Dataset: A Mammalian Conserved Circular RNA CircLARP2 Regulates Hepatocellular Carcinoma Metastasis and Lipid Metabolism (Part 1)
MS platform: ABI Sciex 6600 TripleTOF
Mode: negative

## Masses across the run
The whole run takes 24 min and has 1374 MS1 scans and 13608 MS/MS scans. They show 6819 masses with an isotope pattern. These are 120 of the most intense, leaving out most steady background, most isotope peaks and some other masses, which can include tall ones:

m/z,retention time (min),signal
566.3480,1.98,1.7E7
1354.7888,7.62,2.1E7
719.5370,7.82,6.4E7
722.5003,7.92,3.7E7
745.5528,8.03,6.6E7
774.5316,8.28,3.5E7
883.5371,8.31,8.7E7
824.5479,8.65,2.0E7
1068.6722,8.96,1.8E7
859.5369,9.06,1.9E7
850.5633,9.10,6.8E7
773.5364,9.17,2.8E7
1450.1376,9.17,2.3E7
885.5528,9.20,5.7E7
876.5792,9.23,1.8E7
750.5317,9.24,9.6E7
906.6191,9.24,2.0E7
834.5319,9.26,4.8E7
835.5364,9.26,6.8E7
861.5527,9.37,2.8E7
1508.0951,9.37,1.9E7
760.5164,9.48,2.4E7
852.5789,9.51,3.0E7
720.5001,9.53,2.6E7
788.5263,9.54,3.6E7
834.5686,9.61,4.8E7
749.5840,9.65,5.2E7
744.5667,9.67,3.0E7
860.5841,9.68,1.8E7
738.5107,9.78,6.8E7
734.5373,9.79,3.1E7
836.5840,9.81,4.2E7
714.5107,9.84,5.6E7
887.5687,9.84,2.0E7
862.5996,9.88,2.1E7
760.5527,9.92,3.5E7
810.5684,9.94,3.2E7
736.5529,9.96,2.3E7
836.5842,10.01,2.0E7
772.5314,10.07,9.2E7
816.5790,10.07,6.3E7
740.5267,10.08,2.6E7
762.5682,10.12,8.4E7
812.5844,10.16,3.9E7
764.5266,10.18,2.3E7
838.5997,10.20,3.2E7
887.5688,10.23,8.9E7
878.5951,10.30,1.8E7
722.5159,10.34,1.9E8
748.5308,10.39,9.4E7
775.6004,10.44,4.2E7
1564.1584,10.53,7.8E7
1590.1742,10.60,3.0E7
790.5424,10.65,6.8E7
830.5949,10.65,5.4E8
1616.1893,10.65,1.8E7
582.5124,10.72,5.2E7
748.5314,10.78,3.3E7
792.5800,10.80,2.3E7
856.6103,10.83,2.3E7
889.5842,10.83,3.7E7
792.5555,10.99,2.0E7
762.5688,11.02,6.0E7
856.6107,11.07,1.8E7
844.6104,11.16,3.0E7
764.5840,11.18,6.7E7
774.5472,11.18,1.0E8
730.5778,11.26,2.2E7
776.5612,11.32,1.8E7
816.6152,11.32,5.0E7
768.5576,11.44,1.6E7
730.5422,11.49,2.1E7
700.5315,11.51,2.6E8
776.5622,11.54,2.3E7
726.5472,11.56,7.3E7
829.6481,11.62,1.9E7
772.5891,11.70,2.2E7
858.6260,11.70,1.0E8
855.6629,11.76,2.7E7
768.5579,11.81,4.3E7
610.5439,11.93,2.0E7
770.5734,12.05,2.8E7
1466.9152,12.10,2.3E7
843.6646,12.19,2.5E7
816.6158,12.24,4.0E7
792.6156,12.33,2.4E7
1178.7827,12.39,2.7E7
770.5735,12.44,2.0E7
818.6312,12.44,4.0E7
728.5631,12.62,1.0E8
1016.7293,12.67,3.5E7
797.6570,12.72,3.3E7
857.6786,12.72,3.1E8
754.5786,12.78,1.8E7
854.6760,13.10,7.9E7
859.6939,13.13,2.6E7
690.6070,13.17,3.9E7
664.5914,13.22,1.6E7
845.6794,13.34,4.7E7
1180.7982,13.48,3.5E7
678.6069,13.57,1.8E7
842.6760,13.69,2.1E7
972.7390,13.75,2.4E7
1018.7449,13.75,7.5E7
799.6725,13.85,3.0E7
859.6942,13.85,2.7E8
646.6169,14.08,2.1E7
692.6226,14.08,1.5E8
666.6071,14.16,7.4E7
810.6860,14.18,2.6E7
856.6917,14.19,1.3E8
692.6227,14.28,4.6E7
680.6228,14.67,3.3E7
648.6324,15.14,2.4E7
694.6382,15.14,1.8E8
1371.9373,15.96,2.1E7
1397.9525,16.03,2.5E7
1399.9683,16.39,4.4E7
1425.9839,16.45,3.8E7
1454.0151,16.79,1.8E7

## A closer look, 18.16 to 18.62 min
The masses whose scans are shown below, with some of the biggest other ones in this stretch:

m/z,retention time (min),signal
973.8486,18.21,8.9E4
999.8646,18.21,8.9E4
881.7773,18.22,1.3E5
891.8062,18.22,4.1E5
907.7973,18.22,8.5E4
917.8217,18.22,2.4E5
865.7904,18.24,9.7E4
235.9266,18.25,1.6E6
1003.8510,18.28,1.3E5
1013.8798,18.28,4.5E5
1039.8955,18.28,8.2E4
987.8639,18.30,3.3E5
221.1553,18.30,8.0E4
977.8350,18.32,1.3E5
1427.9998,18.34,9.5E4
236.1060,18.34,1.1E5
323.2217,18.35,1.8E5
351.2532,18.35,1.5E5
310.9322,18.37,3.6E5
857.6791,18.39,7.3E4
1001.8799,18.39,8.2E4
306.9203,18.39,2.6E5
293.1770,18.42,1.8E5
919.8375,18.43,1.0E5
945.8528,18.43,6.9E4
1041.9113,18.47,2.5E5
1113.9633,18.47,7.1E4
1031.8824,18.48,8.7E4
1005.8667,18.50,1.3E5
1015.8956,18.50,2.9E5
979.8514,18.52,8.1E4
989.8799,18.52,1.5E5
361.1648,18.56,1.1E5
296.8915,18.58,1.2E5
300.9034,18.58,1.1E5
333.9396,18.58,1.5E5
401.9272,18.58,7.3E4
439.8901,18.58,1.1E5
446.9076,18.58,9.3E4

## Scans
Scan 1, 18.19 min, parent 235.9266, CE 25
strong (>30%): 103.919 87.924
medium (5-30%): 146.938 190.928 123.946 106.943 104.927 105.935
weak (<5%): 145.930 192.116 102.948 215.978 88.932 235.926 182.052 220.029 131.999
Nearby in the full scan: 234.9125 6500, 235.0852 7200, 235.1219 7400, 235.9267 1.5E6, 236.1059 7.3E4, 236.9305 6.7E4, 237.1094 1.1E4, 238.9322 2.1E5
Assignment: Likely inorganic or metal-containing ion.

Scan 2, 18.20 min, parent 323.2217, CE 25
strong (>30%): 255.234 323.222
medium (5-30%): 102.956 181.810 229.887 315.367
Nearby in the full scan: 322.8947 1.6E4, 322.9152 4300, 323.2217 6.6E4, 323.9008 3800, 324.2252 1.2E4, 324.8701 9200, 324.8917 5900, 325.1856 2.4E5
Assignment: The ion is C17H32NaO4-. This ion alone may not settle the call.
Peak formulas, by exact mass:
m/z 323.222 precursor
m/z 255.234 C16H31O2-

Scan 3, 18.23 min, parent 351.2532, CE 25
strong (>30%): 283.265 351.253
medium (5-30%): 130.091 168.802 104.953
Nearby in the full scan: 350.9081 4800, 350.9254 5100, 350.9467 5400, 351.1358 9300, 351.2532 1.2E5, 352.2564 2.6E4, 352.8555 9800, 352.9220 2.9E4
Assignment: Tentative composition C19H36NaO4-. This ion alone may not settle the call.
Peak formulas, by exact mass:
m/z 351.253 precursor
m/z 283.265 C18H35O2-

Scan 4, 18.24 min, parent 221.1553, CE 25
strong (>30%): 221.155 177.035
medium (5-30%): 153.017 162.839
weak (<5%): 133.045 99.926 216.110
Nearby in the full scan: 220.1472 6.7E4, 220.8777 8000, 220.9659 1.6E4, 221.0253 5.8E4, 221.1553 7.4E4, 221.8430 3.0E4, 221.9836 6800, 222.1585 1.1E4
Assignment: The ion is C14H21O2-. Possibly formed in the source. The spectrum may be mixed.

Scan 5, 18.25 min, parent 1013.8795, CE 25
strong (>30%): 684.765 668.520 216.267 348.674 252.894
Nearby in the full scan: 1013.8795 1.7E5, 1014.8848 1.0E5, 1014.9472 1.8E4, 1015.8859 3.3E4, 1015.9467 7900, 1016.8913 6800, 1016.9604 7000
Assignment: Tentative composition C64H117O8-. A better scan would help confirm this. Much of the strong signal is not assigned to this ion.

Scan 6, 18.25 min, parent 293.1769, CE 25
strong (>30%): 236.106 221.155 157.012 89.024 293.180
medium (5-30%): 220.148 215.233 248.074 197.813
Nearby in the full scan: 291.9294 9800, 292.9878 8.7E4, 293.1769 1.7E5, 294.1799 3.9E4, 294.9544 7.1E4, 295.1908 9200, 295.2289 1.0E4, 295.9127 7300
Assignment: C17H25O4-; most likely C17H26O4 as [M-H]-. No structure assigned.
Peak formulas, by exact mass:
m/z 293.180 precursor
m/z 236.106 C13H16O4-•
m/z 221.155 C14H21O2-
m/z 220.148 C14H20O2-•

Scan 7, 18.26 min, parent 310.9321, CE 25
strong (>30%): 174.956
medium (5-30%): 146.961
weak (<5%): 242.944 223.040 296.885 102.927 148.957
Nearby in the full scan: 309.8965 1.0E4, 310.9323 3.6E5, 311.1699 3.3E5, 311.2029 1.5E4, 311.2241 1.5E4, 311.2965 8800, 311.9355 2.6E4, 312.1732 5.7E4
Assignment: Likely inorganic or metal-containing ion. The spectrum may be mixed.

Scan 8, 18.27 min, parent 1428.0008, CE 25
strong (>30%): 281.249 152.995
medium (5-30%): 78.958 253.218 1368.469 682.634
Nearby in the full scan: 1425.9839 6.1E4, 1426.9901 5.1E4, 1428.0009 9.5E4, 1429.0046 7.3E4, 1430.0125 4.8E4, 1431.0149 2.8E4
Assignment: C79H145O17P2-; most likely C79H146O17P2 as [M-H]-. No structure assigned. A better scan would help confirm this.
Peak formulas, by exact mass:
m/z 281.249 C18H33O2-
m/z 253.218 C16H29O2-

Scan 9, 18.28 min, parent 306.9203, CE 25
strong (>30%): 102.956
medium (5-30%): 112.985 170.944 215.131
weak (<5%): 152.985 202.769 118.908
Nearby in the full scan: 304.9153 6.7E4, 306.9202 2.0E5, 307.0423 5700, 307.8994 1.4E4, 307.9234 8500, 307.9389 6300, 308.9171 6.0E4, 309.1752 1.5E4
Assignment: Likely inorganic or metal-containing ion.

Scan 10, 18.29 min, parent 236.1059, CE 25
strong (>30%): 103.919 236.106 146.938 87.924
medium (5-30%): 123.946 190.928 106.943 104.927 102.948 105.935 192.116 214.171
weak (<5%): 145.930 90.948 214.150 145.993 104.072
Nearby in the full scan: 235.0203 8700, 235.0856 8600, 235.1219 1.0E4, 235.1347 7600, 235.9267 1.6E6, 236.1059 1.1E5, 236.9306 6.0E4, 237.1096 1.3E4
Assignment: Likely inorganic or metal-containing ion. The spectrum may be mixed.

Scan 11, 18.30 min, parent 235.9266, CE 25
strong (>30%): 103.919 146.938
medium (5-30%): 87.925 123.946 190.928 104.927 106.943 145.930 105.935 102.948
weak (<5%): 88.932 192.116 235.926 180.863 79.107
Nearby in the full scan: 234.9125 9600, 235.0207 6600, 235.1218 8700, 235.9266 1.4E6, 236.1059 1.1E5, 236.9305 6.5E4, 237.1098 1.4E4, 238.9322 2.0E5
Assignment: Likely inorganic or metal-containing ion.

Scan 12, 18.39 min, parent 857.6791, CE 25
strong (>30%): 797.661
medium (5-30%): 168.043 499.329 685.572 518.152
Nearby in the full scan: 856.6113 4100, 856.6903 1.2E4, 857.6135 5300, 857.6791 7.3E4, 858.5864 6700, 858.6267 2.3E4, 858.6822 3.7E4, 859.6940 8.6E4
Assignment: Lipid: SM 42:2;O2 (C47H93N2O6P, [M+HCOO]-). Only the total of carbons and double bonds is known.
Peak formulas, by exact mass:
m/z 168.043 C4H11NO4P-

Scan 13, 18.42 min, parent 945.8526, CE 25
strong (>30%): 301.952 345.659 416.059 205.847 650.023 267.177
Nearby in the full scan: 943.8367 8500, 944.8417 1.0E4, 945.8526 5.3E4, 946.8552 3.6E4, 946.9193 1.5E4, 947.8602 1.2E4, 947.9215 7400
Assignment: Tentative composition C60H113O7-. Much of the strong signal is not assigned to this ion.

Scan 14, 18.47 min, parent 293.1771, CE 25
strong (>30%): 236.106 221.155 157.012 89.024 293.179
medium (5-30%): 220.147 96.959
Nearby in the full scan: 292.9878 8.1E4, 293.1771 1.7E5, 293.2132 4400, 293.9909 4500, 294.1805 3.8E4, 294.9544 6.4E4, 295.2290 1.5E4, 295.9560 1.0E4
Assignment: C17H25O4-; most likely C17H26O4 as [M-H]-. No structure assigned.
Peak formulas, by exact mass:
m/z 293.179 precursor
m/z 236.106 C13H16O4-•
m/z 221.155 C14H21O2-
m/z 220.147 C14H20O2-•

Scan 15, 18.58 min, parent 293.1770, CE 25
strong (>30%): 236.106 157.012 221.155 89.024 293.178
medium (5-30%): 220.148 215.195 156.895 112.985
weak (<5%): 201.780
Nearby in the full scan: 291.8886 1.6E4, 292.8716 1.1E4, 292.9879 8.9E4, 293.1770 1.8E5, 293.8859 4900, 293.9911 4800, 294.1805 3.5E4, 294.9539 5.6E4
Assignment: C17H25O4-; most likely C17H26O4 as [M-H]-. No structure assigned.
Peak formulas, by exact mass:
m/z 293.178 precursor
m/z 236.106 C13H16O4-•
m/z 221.155 C14H21O2-
m/z 220.148 C14H20O2-•

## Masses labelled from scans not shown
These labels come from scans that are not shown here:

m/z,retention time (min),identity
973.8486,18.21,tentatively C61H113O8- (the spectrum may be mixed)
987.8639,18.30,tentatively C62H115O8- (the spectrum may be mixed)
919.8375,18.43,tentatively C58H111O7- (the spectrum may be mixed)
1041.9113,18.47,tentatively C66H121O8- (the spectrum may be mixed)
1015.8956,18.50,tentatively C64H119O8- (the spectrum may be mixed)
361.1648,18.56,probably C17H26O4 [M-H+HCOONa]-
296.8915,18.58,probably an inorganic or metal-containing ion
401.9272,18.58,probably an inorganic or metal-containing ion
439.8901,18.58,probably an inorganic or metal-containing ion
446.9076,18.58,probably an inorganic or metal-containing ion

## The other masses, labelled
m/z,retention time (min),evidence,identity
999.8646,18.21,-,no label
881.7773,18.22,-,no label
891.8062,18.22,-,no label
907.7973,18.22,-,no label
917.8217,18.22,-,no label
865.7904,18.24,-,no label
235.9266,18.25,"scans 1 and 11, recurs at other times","probably an inorganic or metal-containing ion (perhaps background, or a peak's tail)"
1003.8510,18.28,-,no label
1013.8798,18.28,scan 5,tentatively C64H117O8- (the spectrum may be mixed)
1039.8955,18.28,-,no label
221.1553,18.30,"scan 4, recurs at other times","probably C14H21O2- (the spectrum may be mixed) (perhaps background, or a peak's tail)"
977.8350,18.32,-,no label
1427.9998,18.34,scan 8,probably C79H146O17P2 [M-H]-
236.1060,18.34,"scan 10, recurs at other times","probably an inorganic or metal-containing ion (perhaps background, or a peak's tail)"
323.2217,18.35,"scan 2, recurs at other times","probably C17H32NaO4- (perhaps background, or a peak's tail)"
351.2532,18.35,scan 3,tentatively C19H36NaO4-
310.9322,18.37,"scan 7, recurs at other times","probably an inorganic or metal-containing ion (perhaps background, or a peak's tail)"
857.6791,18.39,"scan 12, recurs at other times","SM 42:2;O2, C47H93N2O6P [M+HCOO]- (perhaps background, or a peak's tail)"
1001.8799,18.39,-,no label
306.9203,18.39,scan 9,probably an inorganic or metal-containing ion
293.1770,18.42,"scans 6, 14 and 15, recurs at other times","probably C17H26O4 [M-H]- (perhaps background, or a peak's tail)"
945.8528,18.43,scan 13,tentatively C60H113O7- (the spectrum may be mixed)
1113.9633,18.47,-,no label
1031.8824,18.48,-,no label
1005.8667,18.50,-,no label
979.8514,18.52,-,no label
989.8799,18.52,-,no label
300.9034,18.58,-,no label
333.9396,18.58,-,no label